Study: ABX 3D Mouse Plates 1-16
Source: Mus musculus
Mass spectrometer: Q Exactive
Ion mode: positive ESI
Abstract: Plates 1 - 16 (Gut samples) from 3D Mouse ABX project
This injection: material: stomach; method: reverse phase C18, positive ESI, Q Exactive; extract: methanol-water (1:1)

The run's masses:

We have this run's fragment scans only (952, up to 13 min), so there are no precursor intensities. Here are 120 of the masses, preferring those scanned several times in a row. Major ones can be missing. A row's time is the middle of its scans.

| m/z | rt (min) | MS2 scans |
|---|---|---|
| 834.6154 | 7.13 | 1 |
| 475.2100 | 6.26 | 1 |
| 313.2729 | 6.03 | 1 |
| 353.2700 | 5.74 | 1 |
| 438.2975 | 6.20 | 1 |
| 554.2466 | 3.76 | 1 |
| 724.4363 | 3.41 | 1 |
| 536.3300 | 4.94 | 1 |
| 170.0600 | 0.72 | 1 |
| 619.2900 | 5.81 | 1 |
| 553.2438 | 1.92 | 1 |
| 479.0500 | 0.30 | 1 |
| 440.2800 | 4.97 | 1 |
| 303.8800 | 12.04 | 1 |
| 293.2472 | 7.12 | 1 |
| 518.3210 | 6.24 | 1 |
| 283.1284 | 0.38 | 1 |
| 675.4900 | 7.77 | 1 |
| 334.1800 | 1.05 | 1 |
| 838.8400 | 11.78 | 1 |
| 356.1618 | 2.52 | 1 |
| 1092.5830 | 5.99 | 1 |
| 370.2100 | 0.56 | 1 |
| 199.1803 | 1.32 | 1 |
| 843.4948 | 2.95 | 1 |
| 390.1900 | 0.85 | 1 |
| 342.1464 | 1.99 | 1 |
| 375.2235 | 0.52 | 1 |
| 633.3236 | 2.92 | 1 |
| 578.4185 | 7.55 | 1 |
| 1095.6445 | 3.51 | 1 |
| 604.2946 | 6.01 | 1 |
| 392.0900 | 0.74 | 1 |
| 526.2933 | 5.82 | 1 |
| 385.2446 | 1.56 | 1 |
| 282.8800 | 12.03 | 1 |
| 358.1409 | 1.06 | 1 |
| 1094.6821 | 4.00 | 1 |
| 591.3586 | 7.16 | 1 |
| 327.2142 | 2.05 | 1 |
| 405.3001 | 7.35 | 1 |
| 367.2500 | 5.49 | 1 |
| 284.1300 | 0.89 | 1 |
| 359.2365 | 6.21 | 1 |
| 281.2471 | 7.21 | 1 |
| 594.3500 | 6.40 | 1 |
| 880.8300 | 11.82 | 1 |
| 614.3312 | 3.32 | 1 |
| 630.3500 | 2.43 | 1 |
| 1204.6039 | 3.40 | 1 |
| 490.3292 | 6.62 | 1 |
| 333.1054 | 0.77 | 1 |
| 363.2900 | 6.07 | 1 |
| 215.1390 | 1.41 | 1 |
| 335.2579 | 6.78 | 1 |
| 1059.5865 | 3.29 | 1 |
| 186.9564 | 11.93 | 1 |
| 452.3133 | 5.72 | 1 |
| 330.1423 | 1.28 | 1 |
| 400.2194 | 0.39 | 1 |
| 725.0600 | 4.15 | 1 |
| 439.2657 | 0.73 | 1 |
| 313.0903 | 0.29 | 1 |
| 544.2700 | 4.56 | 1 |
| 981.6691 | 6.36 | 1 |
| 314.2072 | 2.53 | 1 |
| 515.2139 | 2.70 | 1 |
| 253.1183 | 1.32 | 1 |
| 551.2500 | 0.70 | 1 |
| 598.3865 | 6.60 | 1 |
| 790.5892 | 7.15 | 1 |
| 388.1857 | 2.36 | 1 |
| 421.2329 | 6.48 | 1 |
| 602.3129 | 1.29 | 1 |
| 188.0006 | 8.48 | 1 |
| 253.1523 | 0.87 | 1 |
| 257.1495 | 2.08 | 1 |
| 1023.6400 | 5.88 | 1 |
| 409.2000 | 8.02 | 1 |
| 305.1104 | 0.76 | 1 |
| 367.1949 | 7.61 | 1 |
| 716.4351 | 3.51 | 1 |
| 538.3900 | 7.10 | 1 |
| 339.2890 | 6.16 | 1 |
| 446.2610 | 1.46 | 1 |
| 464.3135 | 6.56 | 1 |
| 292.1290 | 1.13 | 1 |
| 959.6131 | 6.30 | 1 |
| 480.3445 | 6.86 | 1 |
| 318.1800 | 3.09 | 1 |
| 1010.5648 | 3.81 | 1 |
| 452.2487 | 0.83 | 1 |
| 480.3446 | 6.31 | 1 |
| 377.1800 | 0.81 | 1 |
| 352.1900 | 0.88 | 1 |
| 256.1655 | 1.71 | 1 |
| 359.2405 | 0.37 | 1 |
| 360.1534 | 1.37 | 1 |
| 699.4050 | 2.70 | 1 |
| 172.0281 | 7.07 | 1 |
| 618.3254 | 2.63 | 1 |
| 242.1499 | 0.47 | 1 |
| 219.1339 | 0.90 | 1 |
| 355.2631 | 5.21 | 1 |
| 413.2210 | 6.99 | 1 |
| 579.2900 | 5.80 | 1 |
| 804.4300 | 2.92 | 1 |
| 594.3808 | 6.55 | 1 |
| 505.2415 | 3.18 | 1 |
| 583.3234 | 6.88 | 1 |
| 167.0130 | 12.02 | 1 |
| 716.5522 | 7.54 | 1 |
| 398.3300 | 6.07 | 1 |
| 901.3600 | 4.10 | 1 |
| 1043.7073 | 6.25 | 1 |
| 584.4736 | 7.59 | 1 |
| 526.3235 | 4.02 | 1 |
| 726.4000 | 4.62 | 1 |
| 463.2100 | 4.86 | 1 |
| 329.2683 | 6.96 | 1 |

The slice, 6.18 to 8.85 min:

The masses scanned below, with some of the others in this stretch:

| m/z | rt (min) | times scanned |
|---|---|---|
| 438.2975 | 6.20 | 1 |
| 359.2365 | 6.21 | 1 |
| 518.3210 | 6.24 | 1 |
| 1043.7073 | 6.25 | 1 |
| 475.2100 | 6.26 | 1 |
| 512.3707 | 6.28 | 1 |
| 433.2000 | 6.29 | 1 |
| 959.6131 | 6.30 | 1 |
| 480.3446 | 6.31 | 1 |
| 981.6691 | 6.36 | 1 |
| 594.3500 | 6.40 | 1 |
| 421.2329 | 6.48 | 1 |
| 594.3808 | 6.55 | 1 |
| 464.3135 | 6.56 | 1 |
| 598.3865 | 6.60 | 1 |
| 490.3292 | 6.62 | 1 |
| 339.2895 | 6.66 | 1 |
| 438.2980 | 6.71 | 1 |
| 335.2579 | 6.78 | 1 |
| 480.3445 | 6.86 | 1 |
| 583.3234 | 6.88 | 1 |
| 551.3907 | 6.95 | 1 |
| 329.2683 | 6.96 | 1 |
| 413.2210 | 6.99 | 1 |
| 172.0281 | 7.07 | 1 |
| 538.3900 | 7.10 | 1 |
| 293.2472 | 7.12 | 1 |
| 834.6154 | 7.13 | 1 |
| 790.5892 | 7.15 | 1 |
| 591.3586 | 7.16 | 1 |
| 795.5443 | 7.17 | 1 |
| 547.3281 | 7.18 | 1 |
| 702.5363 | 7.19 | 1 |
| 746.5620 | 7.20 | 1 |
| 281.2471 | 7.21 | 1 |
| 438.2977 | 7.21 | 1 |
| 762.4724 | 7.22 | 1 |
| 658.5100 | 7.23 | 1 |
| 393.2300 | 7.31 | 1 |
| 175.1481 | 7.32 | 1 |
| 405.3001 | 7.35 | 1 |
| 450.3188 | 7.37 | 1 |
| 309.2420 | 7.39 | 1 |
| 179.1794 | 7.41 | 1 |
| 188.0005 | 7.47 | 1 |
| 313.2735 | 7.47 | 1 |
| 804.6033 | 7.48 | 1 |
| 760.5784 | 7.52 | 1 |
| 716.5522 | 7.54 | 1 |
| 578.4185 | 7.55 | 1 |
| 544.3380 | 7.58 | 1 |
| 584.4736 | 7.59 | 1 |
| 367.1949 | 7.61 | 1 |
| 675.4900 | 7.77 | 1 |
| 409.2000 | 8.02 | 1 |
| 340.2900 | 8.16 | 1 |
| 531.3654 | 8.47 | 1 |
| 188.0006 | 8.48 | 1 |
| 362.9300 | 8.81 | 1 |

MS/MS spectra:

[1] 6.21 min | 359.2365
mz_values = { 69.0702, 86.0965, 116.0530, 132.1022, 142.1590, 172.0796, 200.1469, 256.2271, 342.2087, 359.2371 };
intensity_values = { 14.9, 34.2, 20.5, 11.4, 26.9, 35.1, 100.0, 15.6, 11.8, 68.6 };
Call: Likely formula C18H34N2O3S ([M+H]+, ion C18H35N2O3S+). Confidence 0.96.
Candidates for C18H34N2O3S [M+H]+, with the chance of each: 18% CCCCCCCCC1NC(C(=O)NC(C(=O)O)C(C)CC)CS1 (in silico); 3% CCCCCCCCC1NC(C(=O)NC(CC(C)C)C(=O)O)CS1 (in silico); 79% other
Peaks: 359.2371 C18H35N2O3S+ (precursor); 342.2087 C18H32NO3S+; 256.2271 C15H30NO2+; 200.1469 C11H22NS+; 172.0796 C8H14NOS+; 142.1590 C9H20N+; 132.1022 C6H14NO2+; 116.0530 C5H10NS+; 86.0965 C5H12N+; 69.0702 C5H9+

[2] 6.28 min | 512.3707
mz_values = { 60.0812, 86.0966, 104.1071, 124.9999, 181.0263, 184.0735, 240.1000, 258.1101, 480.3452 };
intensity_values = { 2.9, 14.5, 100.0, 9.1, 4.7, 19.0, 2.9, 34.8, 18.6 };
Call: Likely formula C25H54NO7P ([M+H]+, ion C25H55NO7P+). Confidence 0.99.
Candidates for C25H54NO7P [M+H]+, with the chance of each: 23% 1-O-(2-methoxyhexadecyl)-glycerol-3-phosphocholine, CCCCCCCCCCCCCCC(COCC(O)COP(=O)([O-])OCC[N+](C)(C)C)OC; 13% CCCCCCCCCCCCCCCC(OC)OCC(O)COP(=O)([O-])OCC[N+](C)(C)C (in silico); 64% other
Peaks: 480.3452 C24H51NO6P+; 258.1101 C8H21NO6P+; 184.0735 C5H15NO4P+; 181.0263 C5H10O5P+; 124.9999 C2H6O4P+; 104.1071 C5H14NO+; 86.0966 C5H12N+

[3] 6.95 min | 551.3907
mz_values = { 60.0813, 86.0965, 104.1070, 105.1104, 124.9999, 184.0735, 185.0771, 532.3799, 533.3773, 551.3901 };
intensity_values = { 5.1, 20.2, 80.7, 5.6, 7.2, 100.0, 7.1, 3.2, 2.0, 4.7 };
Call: Likely the lipid LPC 20:1 (C28H56NO7P, [M+H]+). The selected precursor is its M+1 isotope peak. Confidence 0.85.

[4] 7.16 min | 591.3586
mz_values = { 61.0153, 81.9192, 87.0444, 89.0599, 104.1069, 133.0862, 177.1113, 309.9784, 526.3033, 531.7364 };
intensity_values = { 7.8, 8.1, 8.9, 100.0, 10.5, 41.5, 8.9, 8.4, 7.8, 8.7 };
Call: By mass alone: 133.0862 C6H13O3+, 104.1069 C5H14NO+, 89.0599 C4H9O2+, 87.0444 C4H7O2+. Possible markers: 133.0862 (polyethylene glycol unit), 89.0599 (polyethylene glycol unit).

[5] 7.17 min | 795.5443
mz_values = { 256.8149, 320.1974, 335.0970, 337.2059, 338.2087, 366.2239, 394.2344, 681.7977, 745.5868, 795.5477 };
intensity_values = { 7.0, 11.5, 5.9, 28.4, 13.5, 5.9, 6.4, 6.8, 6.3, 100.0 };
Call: Best ion formula, uncertain: C39H80NaO14+. This ion alone may not settle the call.

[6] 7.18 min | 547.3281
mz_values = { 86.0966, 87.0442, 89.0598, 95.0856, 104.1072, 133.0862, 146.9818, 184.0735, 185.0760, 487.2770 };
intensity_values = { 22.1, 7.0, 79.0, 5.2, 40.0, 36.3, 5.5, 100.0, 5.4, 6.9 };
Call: By mass alone: 133.0862 C6H13O3+, 104.1072 C5H14NO+, 95.0856 C7H11+, 89.0598 C4H9O2+, 87.0442 C4H7O2+, 86.0966 C5H12N+. Possible markers: 133.0862 (polyethylene glycol unit), 104.1072 (choline), 89.0598 (polyethylene glycol unit).

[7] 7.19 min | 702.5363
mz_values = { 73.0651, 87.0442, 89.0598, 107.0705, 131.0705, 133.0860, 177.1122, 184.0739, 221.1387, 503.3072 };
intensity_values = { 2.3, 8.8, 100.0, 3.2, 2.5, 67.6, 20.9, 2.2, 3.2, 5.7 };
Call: Best ion formula, uncertain: C35H76NO12+. Confidence 0.58.
Candidates for C35H72O12 [M+NH4]+, with the chance of each: 41% CCCCCCCCCCCCCOCCOCCOCCOCCOCCOCCOCCOCCOCCOCCOCCO; 59% other
Peaks: 503.3072 C22H47O12+; 177.1122 C8H17O4+; 133.0860 C6H13O3+; 89.0598 C4H9O2+; 87.0442 C4H7O2+

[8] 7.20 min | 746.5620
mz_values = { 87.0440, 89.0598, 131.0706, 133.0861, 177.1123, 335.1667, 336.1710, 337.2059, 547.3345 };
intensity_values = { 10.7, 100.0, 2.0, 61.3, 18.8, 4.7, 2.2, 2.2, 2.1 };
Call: Best ion formula, uncertain: C37H80NO13+. Confidence 0.66.
Candidates for C37H76O13 [M+NH4]+, with the chance of each: 16% CCCCCCCCCCCCCOCCOCCOCCOCCOCCOCCOCCOCCOCCOCCOCCOCCO; 6% CCCCCCCCCCCC(C)OCCOCCOCCOCCOCCOCCOCCOCCOCCOCCOCCOCCO (in silico); 78% other
Peaks: 177.1123 C8H17O4+; 133.0861 C6H13O3+; 89.0598 C4H9O2+; 87.0440 C4H7O2+

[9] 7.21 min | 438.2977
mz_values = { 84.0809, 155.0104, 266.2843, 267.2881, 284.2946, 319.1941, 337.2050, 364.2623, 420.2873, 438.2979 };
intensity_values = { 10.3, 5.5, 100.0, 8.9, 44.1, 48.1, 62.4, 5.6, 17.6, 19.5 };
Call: Likely the lipid LPE O-16:1 (C21H44NO6P, [M+H]+). Confidence 0.88.
Peaks: 438.2979 C21H45NO6P+ (precursor); 420.2873 C21H43NO5P+; 364.2623 C18H39NO4P+; 284.2946 C18H38NO+; 266.2843 C18H36N+; 155.0104 C3H8O5P+; 84.0809 C5H10N+

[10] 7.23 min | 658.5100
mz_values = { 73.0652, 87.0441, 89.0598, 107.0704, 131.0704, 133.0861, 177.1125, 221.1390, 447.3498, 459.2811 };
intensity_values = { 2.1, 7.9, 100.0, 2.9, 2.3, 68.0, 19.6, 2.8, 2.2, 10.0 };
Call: Likely formula C33H68O11 ([M+NH4]+, ion C33H72NO11+). Confidence 0.78.
Candidates for C33H68O11 [M+NH4]+, with the chance of each: 23% C13-Alcohol-10-ethoxylate, CCCCCCCCCCCCCOCCOCCOCCOCCOCCOCCOCCOCCOCCOCCO; 20% CCCCCCCCCCCC(C)OCCOCCOCCOCCOCCOCCOCCOCCOCCOCCO; 5% CC(C)CCCCCCCCCCOCCOCCOCCOCCOCCOCCOCCOCCOCCOCCO; 52% other
Peaks: 459.2811 C20H43O11+; 177.1125 C8H17O4+; 133.0861 C6H13O3+; 89.0598 C4H9O2+; 87.0441 C4H7O2+

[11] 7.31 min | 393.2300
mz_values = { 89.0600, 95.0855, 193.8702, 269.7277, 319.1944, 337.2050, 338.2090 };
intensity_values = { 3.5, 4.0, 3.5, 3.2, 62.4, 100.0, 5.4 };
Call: Ranked ion formulas (unconfirmed): C19H37O6S+, score 0.16; C22H34ClN2O2+, score 0.14.

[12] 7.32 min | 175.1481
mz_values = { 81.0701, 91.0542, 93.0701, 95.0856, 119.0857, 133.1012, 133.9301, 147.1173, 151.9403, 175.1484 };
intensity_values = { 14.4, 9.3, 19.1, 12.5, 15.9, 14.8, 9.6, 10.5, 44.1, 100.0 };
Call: Composition C13H19+; not identified further. Confidence 1.00.
Peaks: 175.1484 C13H19+ (precursor); 147.1173 C11H15+; 133.1012 C10H13+; 119.0857 C9H11+; 95.0856 C7H11+; 93.0701 C7H9+; 91.0542 C7H7+; 81.0701 C6H9+

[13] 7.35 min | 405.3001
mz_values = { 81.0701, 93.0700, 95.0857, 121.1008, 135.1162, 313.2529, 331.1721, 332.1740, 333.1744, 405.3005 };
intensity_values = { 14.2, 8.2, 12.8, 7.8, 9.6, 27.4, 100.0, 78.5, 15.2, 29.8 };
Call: Composition C25H41O4+; not identified further. This scan alone may not settle the call. Much of the strong signal is not assigned to this ion.

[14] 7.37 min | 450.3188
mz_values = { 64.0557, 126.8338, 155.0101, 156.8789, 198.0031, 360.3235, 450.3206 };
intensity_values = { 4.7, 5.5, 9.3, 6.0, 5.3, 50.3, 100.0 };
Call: Best ion formula, uncertain: C24H45NNaO5+. Confidence 0.50.
Peaks: 450.3206 C24H45NNaO5+ (precursor); 360.3235 C22H43NNaO+

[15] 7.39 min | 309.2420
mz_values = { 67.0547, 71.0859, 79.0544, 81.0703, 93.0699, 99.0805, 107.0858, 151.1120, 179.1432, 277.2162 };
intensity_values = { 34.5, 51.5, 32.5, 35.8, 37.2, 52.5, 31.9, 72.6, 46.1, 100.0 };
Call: Likely the lipid FA 18:3;O methyl ester (C19H32O3, [M+H]+). Confidence 0.74.
Peaks: 277.2162 C18H29O2+; 179.1432 C12H19O+; 151.1120 C10H15O+; 107.0858 C8H11+; 99.0805 C6H11O+; 93.0699 C7H9+; 81.0703 C6H9+; 79.0544 C6H7+; 71.0859 C5H11+; 67.0547 C5H7+

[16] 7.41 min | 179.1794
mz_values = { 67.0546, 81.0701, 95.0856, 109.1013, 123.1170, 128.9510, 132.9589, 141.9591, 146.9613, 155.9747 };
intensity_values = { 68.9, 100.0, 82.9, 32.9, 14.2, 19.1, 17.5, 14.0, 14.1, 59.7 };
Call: Best ion formula, uncertain: C13H23+. The call may need more than this one scan. Confidence 0.84.
Peaks: 123.1170 C9H15+; 109.1013 C8H13+; 95.0856 C7H11+; 81.0701 C6H9+; 67.0546 C5H7+

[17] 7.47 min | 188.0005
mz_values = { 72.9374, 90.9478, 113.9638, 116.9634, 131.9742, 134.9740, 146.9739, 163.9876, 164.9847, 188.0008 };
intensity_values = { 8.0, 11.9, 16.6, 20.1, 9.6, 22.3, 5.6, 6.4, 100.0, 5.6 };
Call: Likely inorganic or metal-containing ion. Confidence 0.80.

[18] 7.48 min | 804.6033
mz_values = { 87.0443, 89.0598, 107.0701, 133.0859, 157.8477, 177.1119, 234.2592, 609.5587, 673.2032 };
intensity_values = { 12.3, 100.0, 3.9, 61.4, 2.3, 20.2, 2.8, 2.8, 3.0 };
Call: By mass alone: 133.0859 C6H13O3+, 89.0598 C4H9O2+, 87.0443 C4H7O2+. Possible markers: 133.0859 (polyethylene glycol unit), 89.0598 (polyethylene glycol unit).

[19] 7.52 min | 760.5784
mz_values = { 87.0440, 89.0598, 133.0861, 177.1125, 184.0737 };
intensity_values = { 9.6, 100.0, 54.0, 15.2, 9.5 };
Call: [M+NH4]+ of C38H78O13; a weak lead is CCCCCCCCCCCCCCOCCOCCOCCOCCOCCOCCOCCOCCOCCOCCOCCOCCO or something close to it. Confidence 0.65.
Peaks: 177.1125 C8H17O4+; 133.0861 C6H13O3+; 89.0598 C4H9O2+; 87.0440 C4H7O2+

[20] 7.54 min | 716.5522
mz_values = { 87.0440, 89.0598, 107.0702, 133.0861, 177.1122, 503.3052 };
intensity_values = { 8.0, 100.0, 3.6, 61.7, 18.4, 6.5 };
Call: Likely formula C36H74O12 ([M+NH4]+, ion C36H78NO12+). Confidence 0.77. Class: Organooxygen compounds.
Candidates for C36H74O12 [M+NH4]+, with the chance of each: 46% CCCCCCCCCCCCCCOCCOCCOCCOCCOCCOCCOCCOCCOCCOCCOCCO; 54% other
Peaks: 503.3052 C22H47O12+; 177.1122 C8H17O4+; 133.0861 C6H13O3+; 89.0598 C4H9O2+; 87.0440 C4H7O2+

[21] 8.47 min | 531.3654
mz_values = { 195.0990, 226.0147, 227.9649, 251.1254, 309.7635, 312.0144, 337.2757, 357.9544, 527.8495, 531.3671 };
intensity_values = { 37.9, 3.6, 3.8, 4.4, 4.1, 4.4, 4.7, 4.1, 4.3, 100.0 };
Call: Composition C30H52NaO6+; not identified further. Confidence 0.90.
Peaks: 531.3671 C30H52NaO6+ (precursor); 251.1254 C12H20NaO4+; 195.0990 C9H16NaO3+

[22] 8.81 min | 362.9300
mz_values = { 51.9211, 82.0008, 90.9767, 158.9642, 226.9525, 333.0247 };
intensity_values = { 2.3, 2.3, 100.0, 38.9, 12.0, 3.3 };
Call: Likely salt cluster ion. Confidence 0.97.

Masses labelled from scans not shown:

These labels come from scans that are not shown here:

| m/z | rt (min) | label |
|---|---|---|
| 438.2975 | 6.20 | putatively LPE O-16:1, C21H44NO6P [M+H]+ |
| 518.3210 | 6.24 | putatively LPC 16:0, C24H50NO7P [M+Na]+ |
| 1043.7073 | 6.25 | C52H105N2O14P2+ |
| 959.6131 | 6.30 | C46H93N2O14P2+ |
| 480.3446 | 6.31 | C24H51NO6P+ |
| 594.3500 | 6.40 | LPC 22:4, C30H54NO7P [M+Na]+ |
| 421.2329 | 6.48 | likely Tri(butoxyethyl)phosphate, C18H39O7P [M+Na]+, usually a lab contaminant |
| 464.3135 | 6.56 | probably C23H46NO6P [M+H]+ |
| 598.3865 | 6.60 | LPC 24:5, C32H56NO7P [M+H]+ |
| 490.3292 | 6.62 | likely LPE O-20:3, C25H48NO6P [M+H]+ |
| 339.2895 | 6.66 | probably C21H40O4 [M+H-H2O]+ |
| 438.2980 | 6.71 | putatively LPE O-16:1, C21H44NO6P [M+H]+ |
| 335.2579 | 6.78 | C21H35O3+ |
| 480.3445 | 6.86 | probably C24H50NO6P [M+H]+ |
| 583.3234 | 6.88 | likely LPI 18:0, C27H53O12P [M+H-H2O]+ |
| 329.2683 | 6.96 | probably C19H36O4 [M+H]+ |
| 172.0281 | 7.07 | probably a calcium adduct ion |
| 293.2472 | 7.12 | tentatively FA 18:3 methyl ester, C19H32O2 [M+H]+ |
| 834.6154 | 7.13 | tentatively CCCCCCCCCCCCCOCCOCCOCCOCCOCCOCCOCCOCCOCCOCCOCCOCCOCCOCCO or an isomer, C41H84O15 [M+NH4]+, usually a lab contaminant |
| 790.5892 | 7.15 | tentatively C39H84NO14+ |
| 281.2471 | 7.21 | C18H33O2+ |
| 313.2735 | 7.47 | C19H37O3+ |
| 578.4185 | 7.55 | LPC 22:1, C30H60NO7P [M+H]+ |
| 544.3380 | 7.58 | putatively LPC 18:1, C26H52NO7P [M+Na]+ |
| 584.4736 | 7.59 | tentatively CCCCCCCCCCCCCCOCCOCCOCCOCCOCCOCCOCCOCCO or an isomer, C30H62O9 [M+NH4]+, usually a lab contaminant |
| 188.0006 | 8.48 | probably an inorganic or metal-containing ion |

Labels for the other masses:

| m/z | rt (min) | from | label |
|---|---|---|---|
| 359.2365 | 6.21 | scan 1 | probably C18H34N2O3S [M+H]+ |
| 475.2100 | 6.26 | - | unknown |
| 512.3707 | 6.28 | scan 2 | probably C25H54NO7P [M+H]+ |
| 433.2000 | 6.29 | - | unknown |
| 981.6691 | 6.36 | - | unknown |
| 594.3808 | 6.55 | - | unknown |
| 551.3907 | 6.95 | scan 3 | perhaps an isotope peak of C28H57NO7P+ |
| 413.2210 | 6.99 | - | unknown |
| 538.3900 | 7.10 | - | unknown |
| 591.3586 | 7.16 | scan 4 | unknown |
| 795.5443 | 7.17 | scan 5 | tentatively C39H80NaO14+ |
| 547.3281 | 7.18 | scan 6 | unknown |
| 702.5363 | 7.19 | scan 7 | tentatively C35H76NO12+ |
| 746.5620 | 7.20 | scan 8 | tentatively C37H80NO13+ |
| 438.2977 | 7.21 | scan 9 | likely LPE O-16:1, C21H44NO6P [M+H]+ |
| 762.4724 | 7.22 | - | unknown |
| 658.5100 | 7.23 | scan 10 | probably C33H68O11 [M+NH4]+ |
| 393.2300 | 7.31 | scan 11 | unknown |
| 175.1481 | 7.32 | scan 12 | C13H19+ |
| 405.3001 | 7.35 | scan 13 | probably C25H41O4+ (the spectrum may be mixed) |
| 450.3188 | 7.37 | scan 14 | tentatively C24H45NNaO5+ |
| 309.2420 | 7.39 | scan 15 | likely FA 18:3;O methyl ester, C19H32O3 [M+H]+ |
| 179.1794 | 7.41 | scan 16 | tentatively C13H23+ |
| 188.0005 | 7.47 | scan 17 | probably an inorganic or metal-containing ion |
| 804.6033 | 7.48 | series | probably an ethoxylated polymer, one of a series 44.026 Da apart in neutral mass |
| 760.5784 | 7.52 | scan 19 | tentatively CCCCCCCCCCCCCCOCCOCCOCCOCCOCCOCCOCCOCCOCCOCCOCCOCCO or an isomer, C38H78O13 [M+NH4]+, usually a lab contaminant |
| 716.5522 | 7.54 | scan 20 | probably C36H74O12 [M+NH4]+, in a PEG-type series, so probably a contaminant |
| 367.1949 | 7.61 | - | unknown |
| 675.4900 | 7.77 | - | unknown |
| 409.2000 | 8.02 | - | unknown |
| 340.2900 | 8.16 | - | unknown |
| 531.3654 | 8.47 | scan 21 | C30H52NaO6+ |
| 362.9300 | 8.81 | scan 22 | probably a salt cluster ion |